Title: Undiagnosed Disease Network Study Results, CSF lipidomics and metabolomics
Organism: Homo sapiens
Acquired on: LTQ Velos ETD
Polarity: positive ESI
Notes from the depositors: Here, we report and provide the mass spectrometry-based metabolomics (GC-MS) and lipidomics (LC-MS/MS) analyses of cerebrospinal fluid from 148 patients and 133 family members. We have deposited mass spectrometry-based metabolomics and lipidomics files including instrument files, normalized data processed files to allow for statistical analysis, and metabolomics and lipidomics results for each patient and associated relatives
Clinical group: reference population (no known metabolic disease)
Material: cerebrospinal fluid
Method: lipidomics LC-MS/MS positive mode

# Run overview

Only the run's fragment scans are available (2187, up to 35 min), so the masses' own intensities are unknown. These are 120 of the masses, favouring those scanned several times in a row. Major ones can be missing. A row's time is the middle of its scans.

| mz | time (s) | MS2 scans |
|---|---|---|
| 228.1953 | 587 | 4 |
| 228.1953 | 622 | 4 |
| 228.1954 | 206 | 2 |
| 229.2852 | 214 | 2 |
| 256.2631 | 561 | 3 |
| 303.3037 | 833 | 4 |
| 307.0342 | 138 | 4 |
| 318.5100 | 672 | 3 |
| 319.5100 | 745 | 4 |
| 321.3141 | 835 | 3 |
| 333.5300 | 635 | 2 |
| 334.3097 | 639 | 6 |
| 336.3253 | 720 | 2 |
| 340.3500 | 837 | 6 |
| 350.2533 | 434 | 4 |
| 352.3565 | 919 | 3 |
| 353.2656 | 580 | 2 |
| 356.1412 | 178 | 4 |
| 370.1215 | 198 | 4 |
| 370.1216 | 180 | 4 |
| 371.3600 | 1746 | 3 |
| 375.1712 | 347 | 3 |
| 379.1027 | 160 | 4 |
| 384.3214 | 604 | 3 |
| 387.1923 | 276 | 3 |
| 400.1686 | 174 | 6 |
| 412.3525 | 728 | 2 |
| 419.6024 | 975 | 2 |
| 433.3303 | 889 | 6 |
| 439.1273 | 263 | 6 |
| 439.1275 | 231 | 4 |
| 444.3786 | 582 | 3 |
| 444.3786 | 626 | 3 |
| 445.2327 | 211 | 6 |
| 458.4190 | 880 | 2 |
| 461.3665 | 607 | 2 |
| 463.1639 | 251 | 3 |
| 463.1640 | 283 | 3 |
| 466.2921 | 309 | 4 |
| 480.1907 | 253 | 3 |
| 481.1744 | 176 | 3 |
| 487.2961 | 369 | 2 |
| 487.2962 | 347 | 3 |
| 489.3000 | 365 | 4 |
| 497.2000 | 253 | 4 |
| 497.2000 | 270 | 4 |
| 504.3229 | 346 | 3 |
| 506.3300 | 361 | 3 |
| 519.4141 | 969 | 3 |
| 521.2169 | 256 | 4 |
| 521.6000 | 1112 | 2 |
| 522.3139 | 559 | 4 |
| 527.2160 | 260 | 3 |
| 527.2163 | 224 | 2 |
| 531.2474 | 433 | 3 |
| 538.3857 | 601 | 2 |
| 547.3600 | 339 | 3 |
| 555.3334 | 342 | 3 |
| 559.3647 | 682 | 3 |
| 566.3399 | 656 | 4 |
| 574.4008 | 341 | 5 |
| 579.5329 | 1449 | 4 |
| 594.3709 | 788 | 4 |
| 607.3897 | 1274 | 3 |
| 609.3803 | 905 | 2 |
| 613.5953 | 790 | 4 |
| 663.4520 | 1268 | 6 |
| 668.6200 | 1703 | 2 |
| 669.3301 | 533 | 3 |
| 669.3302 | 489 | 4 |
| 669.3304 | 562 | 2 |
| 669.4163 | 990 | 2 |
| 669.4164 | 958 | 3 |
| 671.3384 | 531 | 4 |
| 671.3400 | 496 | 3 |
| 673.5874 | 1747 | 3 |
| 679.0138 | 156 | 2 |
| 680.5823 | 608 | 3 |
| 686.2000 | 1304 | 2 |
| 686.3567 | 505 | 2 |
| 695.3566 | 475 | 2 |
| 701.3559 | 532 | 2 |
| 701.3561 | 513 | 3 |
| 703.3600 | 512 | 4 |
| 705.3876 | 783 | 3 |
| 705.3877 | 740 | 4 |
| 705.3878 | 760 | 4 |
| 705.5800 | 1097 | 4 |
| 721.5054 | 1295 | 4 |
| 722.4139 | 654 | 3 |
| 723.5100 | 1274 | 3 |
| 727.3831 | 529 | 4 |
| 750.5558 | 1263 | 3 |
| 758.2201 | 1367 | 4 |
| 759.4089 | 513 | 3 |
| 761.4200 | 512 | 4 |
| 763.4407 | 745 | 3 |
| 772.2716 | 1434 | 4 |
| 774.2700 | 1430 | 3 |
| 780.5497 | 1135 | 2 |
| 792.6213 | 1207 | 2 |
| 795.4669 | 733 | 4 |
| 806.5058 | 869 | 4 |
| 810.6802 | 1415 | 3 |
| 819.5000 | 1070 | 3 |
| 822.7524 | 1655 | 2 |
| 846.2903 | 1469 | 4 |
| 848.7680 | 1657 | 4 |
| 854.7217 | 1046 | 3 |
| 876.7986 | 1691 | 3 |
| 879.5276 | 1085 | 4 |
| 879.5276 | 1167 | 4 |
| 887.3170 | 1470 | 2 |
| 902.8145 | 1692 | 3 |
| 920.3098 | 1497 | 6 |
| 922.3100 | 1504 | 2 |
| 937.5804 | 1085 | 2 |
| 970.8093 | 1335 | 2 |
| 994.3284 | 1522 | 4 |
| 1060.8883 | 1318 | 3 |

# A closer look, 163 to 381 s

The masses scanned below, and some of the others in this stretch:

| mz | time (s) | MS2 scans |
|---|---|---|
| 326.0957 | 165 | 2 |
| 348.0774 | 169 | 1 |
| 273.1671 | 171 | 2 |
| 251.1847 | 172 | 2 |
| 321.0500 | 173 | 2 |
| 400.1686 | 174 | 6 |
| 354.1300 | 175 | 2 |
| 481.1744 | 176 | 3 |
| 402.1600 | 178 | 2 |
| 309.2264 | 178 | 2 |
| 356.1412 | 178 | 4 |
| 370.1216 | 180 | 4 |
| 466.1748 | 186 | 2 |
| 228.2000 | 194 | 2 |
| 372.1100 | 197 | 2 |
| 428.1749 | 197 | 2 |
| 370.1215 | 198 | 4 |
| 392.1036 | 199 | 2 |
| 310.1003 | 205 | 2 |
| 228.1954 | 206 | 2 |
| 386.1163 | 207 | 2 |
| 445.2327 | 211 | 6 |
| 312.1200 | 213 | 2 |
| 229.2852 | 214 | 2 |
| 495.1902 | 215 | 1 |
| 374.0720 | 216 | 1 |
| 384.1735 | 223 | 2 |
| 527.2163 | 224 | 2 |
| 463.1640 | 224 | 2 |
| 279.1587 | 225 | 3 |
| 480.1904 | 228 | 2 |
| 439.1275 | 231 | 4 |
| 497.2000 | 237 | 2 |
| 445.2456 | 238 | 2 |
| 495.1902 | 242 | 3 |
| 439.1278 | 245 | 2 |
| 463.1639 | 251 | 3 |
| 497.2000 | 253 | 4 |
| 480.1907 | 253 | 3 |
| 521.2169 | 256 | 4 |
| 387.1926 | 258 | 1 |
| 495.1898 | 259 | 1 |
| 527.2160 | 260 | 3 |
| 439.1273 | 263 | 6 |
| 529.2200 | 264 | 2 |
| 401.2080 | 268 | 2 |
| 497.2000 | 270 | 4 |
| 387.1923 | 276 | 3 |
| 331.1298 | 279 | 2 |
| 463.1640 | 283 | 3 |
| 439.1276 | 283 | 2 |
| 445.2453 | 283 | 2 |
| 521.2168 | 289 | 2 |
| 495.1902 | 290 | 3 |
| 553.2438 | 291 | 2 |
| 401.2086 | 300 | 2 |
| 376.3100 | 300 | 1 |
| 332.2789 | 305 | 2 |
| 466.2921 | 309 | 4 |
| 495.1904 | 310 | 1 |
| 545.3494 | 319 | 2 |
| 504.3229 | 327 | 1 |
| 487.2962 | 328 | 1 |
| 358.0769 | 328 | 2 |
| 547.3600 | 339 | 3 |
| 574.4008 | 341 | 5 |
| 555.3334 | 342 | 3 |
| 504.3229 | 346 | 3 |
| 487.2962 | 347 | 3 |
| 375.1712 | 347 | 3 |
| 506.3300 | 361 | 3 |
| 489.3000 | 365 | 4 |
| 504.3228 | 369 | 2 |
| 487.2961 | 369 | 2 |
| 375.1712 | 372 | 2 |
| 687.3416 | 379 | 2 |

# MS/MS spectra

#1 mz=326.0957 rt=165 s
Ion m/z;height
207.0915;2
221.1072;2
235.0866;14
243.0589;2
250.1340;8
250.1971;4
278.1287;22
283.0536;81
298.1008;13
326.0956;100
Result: Ion formula probably C17H16N3O2S+. (p = 0.80).
Peak formulas, by exact mass:
235.0866: C15H11N2O+
250.1340: C16H16N3+
278.1287: C17H16N3O+
283.0536: C15H11N2O2S+
298.1008: C16H16N3OS+
326.0956: C17H16N3O2S+ precursor

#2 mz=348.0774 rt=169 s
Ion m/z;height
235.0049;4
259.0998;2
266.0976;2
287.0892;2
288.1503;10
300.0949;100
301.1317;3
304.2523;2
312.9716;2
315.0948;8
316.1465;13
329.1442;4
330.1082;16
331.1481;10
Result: Ion formula probably C17H15N3NaO2S+. Another ion of the same compound would help confirm this. Some main peaks are unassigned, so the spectrum may be mixed.

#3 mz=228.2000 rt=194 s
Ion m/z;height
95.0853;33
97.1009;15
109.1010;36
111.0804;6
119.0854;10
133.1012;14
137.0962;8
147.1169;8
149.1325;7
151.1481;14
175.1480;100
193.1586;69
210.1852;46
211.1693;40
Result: No confident match or formula.

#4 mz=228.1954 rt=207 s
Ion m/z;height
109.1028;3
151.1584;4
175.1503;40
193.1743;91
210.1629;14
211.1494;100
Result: Composition C13H26NO2+; not identified further. This scan alone may not settle the call. Some main peaks are unassigned, so the spectrum may be mixed.

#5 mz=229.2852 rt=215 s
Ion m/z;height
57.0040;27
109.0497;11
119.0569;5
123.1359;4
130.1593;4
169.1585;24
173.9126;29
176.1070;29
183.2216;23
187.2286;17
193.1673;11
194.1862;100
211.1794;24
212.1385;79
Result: Unassigned.

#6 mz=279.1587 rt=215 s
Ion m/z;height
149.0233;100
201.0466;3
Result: Likely formula C16H22O4 ([M+H]+, ion C16H23O4+). (p = 0.70). Likely class: Benzene and substituted derivatives.
Peak formulas, by exact mass:
149.0233: C8H5O3+
Chance of each structure for C16H22O4 [M+H]+:
Octyl hydrogen phthalate, CCCCCCCCOC(=O)c1ccccc1C(=O)O, p=0.18
Dibutyl phthalate, CCCCOC(=O)c1ccccc1C(=O)OCCCC, p=0.04
Diisobutyl phthalate, CC(C)COC(=O)c1ccccc1C(=O)OCC(C)C, p=0.03
something else, p=0.75

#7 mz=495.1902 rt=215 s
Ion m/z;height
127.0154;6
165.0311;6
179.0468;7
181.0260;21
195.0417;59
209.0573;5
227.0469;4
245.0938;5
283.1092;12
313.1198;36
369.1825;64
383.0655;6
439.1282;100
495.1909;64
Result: Precursor loses C4H8 to 439.1282. Candidate ion formulas, none certain: C21H37O9P2+ 0.36.

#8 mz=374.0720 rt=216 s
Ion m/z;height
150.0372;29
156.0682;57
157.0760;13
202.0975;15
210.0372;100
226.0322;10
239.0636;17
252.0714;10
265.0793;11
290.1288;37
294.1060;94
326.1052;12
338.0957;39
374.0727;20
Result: Candidate ion formulas, none certain: C16H18FKN3O2S+ 0.57; C18H17ClN3O2S+ 0.19. The first would be C16H18FN3O2S as [M+K]+. Assuming C16H18FKN3O2S+: assigned product ions: 326.1052 C16H18FKN3O+, 294.1060 C14H17FN3OS+, 290.1288 C15H17FN3O2+.

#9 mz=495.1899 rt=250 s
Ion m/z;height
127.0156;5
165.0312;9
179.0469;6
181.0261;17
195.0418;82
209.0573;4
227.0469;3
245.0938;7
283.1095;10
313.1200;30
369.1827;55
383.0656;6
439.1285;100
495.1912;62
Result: Precursor loses C4H8 to 439.1285. Candidate ion formulas, none certain: C21H37O9P2+ 0.58. The first would be C21H36O9P2 as [M+H]+. Assuming C21H37O9P2+: fragment formulas: 439.1285 C17H29O9P2+, 383.0656 C13H21O9P2+, 369.1827 C19H30O5P+, 313.1200 C15H22O5P+, 283.1095 C14H20O4P+, 245.0938 C11H18O4P+, 209.0573 C7H14O5P+, 195.0418 C6H12O5P+, 181.0261 C5H10O5P+, 179.0469 C6H12O4P+, 165.0312 C5H10O4P+, 127.0156 C2H8O4P+.

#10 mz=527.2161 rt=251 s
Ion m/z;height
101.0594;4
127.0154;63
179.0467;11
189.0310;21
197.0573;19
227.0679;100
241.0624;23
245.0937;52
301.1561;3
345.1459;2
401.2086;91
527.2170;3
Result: Likely formula C22H40O10P2 ([M+H]+, ion C22H41O10P2+). (p = 0.81).
Peak formulas, by exact mass:
101.0594: C5H9O2+
127.0154: C2H8O4P+
179.0467: C6H12O4P+
189.0310: C7H10O4P+
197.0573: C6H14O5P+
227.0679: C7H16O6P+
241.0624: C11H14O4P+
245.0937: C11H18O4P+
401.2086: C20H34O6P+
527.2170: C22H41O10P2+ precursor
Chance of each structure for C22H40O10P2 [M+H]+:
COP(=O)(OC)OCC(CO)(CO)COP(=O)(OC)Oc1ccc(C(C)(C)C)cc1C(C)(C)C (in silico), p=0.14
something else, p=0.86

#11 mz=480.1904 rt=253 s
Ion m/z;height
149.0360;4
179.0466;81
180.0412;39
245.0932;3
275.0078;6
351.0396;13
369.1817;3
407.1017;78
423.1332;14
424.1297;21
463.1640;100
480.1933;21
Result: Precursor loses NH3 to 463.1640, C4H8 to 424.1297.

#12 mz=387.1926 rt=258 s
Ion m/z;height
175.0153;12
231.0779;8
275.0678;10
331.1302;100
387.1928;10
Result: Precursor loses C4H8 to 331.1302. Candidate ion formulas, none certain: C19H32O6P+ 0.16.

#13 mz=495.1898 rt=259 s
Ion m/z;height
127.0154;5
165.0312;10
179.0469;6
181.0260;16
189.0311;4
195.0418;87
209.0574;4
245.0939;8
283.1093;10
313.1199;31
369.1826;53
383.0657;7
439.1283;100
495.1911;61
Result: Precursor loses C4H8 to 439.1283. Candidate ion formulas, none certain: C21H37O9P2+ 0.80. The first would be C21H36O9P2 as [M+H]+. Assuming C21H37O9P2+: fragment formulas: 439.1283 C17H29O9P2+, 383.0657 C13H21O9P2+, 369.1826 C19H30O5P+, 313.1199 C15H22O5P+, 283.1093 C14H20O4P+, 245.0939 C11H18O4P+, 209.0574 C7H14O5P+, 195.0418 C6H12O5P+, 181.0260 C5H10O5P+, 179.0469 C6H12O4P+, 165.0312 C5H10O4P+, 127.0154 C2H8O4P+.

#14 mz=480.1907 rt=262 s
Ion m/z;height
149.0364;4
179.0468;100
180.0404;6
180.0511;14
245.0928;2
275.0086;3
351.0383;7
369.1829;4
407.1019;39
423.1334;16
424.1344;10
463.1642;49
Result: Precursor loses NH3 to 463.1642.

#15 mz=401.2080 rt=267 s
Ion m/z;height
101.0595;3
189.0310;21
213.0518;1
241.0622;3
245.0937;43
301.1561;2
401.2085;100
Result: By mass alone: 101.0595 C5H9O2+. Candidate ion formulas, none certain: C20H34O6P+ 0.28.

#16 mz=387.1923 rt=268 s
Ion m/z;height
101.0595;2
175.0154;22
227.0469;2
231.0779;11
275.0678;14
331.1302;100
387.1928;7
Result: Precursor loses C4H8 to 331.1302. Candidate ion formulas, none certain: C19H32O6P+ 0.36.

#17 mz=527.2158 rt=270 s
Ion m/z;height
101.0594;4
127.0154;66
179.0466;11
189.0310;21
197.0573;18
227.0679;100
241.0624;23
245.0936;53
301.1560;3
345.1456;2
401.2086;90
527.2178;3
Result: Likely formula C22H40O10P2 ([M+H]+, ion C22H41O10P2+). (p = 0.81).
Peak formulas, by exact mass:
101.0594: C5H9O2+
127.0154: C2H8O4P+
179.0466: C6H12O4P+
189.0310: C7H10O4P+
197.0573: C6H14O5P+
227.0679: C7H16O6P+
241.0624: C11H14O4P+
245.0936: C11H18O4P+
401.2086: C20H34O6P+
527.2178: C22H41O10P2+ precursor
Chance of each structure for C22H40O10P2 [M+H]+:
COP(=O)(OC)OCC(CO)(CO)COP(=O)(OC)Oc1ccc(C(C)(C)C)cc1C(C)(C)C (in silico), p=0.14
something else, p=0.86

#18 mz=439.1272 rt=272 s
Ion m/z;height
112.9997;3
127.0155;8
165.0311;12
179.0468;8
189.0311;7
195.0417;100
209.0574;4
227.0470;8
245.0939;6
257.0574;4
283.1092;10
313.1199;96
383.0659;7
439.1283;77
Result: Candidate ion formulas, none certain: C17H29O9P2+ 0.39; C22H25NaO6P+ 0.18.

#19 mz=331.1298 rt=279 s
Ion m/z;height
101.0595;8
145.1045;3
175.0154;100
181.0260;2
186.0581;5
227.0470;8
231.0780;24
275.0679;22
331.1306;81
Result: Ion formula probably C15H24O6P+. (p = 0.50).
Peak formulas, by exact mass:
101.0595: C5H9O2+
175.0154: C6H8O4P+
227.0470: C10H12O4P+
231.0780: C10H16O4P+
275.0679: C11H16O6P+
331.1306: C15H24O6P+ precursor
Chance of each structure for C15H23O6P [M+H]+:
CCCCOP(=O)(OCC1(CO)COC1)Oc1ccccc1 (in silico), p=0.15
something else, p=0.85

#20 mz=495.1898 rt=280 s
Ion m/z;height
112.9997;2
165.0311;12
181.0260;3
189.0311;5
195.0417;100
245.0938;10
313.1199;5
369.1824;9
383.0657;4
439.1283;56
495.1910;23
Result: Precursor loses C4H8 to 439.1283. Candidate ion formulas, none certain: C21H37O9P2+ 0.76. The first would be C21H36O9P2 as [M+H]+. Assuming C21H37O9P2+: fragments: 439.1283 C17H29O9P2+, 383.0657 C13H21O9P2+, 369.1824 C19H30O5P+, 313.1199 C15H22O5P+, 245.0938 C11H18O4P+, 195.0417 C6H12O5P+, 189.0311 C7H10O4P+, 165.0311 C5H10O4P+.

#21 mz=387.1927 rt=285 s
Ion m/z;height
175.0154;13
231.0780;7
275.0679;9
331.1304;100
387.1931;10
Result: Precursor loses C4H8 to 331.1304. Candidate ion formulas, none certain: C19H32O6P+ 0.12.

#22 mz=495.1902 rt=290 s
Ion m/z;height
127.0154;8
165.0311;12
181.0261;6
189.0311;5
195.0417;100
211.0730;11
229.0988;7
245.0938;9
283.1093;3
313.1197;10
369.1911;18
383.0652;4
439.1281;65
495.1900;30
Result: Precursor loses C4H8 to 439.1281. Candidate ion formulas, none certain: C21H37O9P2+ 0.36.

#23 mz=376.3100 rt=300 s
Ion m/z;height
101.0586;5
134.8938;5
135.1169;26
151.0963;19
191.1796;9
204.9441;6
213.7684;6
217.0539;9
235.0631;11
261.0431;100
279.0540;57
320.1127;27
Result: By mass alone: 151.0963 C6H15O4+, 135.1169 C10H15+.

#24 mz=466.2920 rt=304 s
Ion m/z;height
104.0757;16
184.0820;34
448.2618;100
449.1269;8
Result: Composition C22H45NO7P+; not identified further. This scan alone may not settle the call.

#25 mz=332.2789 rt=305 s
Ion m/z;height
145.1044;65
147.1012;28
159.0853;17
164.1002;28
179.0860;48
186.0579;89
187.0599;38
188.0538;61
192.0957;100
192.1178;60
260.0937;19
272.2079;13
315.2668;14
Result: Ion formula probably C18H38NO4+. This scan alone may not settle the call.

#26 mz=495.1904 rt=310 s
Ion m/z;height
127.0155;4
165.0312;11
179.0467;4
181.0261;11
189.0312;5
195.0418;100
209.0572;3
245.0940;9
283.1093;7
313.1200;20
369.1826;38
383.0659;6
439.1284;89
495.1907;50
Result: Precursor loses C4H8 to 439.1284. Candidate ion formulas, none certain: C21H37O9P2+ 0.13.

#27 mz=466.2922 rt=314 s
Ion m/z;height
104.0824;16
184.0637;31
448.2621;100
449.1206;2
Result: Composition C22H45NO7P+; not identified further. This scan alone may not settle the call.

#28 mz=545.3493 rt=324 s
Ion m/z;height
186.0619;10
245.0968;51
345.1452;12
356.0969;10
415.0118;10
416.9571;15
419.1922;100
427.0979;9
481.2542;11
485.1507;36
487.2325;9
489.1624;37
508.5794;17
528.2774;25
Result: Ion formula probably C31H50N2O4P+. Another ion of the same compound would help confirm this. Some main peaks are unassigned, so the spectrum may be mixed.

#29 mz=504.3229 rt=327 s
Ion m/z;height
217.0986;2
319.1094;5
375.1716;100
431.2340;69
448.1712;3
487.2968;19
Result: Ion formula probably C29H47NO4P+. (p = 0.59).
Peak formulas, by exact mass:
319.1094: C17H20O4P+
375.1716: C21H28O4P+
431.2340: C25H36O4P+
487.2968: C29H44O4P+
Chance of each structure for C29H43O4P [M+NH4]+:
CC(C)(C)c1cc2c(c(C(C)(C)C)c1)OP(=O)(O)Oc1c(cc(C(C)(C)C)cc1C(C)(C)C)C2, p=0.47
something else, p=0.53

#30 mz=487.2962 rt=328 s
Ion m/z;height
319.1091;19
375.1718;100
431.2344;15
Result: Tentatively CC(C)(C)c1cc2c(c(C(C)(C)C)c1)OP(=O)(O)Oc1c(cc(C(C)(C)C)cc1C(C)(C)C)C2 (C29H43O4P, [M+H]+). (p = 0.54). Likely class: Organic phosphoric acids and derivatives.
Peak formulas, by exact mass:
319.1091: C17H20O4P+
375.1718: C21H28O4P+
431.2344: C25H36O4P+
Chance of each structure for C29H43O4P [M+H]+:
CC(C)(C)c1cc2c(c(C(C)(C)C)c1)OP(=O)(O)Oc1c(cc(C(C)(C)C)cc1C(C)(C)C)C2, p=0.54
CC(C)(C)c1ccc2c(C(C)(C)C)c1Cc1c(C(C)(C)C)ccc(c1C(C)(C)C)OP(=O)(O)O2, p=0.04
COP1(=O)Oc2c(cc(C(C)(C)C)cc2C(C)(C)C)-c2cc(C(C)(C)C)cc(C(C)(C)C)c2O1, p=0.04
CC(C)(C)c1cc2c(c(C(C)(C)C)c1)Cc1c(cc(C(C)(C)C)cc1C(C)(C)C)OP(=O)(O)O2, p=0.04
something else, p=0.34

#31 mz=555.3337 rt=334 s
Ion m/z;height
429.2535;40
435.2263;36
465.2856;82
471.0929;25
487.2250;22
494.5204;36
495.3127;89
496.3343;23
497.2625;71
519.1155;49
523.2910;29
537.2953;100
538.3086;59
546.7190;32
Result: Precursor loses NH3 to 538.3086, C2H4O2 to 495.3127.

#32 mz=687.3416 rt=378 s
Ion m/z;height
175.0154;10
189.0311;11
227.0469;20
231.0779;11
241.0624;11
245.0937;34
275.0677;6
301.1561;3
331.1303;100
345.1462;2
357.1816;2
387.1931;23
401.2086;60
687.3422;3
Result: Candidate ion formulas, none certain: C41H52O7P+ 0.09.

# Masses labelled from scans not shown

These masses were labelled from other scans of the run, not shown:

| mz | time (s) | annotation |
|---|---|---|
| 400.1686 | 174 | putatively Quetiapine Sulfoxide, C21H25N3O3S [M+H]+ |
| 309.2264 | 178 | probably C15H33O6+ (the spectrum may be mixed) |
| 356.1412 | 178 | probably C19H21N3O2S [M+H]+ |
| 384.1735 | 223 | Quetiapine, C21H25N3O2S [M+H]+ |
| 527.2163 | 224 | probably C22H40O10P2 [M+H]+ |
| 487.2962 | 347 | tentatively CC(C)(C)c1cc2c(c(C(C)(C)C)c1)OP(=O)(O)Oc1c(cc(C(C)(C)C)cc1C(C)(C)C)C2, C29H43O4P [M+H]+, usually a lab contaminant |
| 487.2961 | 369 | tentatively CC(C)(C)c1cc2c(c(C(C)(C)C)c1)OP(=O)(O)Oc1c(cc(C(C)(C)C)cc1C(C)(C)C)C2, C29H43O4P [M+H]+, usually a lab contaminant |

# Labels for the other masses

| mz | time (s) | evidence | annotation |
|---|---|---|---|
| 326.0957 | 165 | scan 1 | tentatively C17H16N3O2S+ |
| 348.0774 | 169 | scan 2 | tentatively C17H15N3NaO2S+ (the spectrum may be mixed) |
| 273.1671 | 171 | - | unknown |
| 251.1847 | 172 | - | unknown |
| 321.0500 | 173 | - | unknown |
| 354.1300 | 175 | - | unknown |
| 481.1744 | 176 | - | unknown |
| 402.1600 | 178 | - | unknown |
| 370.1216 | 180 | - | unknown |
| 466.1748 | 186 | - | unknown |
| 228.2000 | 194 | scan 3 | unknown |
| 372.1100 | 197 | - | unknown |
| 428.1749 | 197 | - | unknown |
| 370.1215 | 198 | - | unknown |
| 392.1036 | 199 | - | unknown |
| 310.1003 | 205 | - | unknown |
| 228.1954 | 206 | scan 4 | probably C13H26NO2+ (the spectrum may be mixed) |
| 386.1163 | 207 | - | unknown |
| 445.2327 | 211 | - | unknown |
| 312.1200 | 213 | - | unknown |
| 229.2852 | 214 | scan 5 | unknown |
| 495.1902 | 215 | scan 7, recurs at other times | unknown (perhaps background, or a peak's tail) |
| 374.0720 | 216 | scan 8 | unknown |
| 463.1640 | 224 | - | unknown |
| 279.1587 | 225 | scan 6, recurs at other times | probably C16H22O4 [M+H]+ (perhaps background, or a peak's tail) |
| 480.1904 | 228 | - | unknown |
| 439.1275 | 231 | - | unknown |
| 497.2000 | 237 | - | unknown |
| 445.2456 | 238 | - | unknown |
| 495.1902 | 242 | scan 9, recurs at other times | unknown (perhaps background, or a peak's tail) |
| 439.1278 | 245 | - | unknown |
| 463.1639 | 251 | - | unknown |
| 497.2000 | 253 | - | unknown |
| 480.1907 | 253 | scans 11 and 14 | unknown |
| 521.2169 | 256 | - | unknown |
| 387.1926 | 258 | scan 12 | unknown |
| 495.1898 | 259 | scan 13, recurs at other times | unknown (perhaps background, or a peak's tail) |
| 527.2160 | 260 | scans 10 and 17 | probably C22H40O10P2 [M+H]+ |
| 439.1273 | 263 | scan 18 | unknown |
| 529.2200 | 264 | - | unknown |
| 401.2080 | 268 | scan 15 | unknown |
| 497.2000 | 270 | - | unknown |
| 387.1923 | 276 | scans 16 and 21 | unknown |
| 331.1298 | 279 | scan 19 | tentatively C15H24O6P+ |
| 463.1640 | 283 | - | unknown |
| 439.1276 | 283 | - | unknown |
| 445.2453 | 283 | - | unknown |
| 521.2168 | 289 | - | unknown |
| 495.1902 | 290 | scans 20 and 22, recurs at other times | unknown (perhaps background, or a peak's tail) |
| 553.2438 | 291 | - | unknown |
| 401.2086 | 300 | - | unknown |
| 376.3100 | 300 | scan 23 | unknown |
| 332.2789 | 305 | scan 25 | tentatively C18H38NO4+ |
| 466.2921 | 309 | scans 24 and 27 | probably C22H45NO7P+ |
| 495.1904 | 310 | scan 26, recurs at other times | unknown (perhaps background, or a peak's tail) |
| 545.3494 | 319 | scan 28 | tentatively C31H50N2O4P+ (the spectrum may be mixed) |
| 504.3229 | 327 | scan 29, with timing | probably [M+NH4]+ of the molecule that gives 487.2962 (C29H43O4P), usually a lab contaminant |
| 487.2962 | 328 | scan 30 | tentatively CC(C)(C)c1cc2c(c(C(C)(C)C)c1)OP(=O)(O)Oc1c(cc(C(C)(C)C)cc1C(C)(C)C)C2, C29H43O4P [M+H]+, usually a lab contaminant |
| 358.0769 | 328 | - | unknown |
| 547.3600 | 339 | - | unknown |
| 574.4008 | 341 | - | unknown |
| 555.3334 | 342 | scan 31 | unknown |
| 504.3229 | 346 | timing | probably [M+NH4]+ of the molecule that gives 487.2962 (C29H43O4P), usually a lab contaminant |
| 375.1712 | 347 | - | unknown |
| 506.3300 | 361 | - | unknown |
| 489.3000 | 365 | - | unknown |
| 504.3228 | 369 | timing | probably [M+NH4]+ of the molecule that gives 487.2961 (C29H43O4P), usually a lab contaminant |
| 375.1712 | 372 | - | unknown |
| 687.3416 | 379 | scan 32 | unknown |

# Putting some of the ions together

- At 328 s, 2 masses probably come from one molecule, tentatively CC(C)(C)c1cc2c(c(C(C)(C)C)c1)OP(=O)(O)Oc1c(cc(C(C)(C)C)cc1C(C)(C)C)C2 (C29H43O4P), usually a lab contaminant: 487.2962 [M+H]+ and 504.3229 [M+NH4]+.
- At 347 s, 2 masses probably come from one molecule, tentatively CC(C)(C)c1cc2c(c(C(C)(C)C)c1)OP(=O)(O)Oc1c(cc(C(C)(C)C)cc1C(C)(C)C)C2 (C29H43O4P), usually a lab contaminant: 487.2962 [M+H]+ and 504.3229 [M+NH4]+.
- At 369 s, 2 masses probably come from one molecule, tentatively CC(C)(C)c1cc2c(c(C(C)(C)C)c1)OP(=O)(O)Oc1c(cc(C(C)(C)C)cc1C(C)(C)C)C2 (C29H43O4P), usually a lab contaminant: 487.2961 [M+H]+ and 504.3228 [M+NH4]+.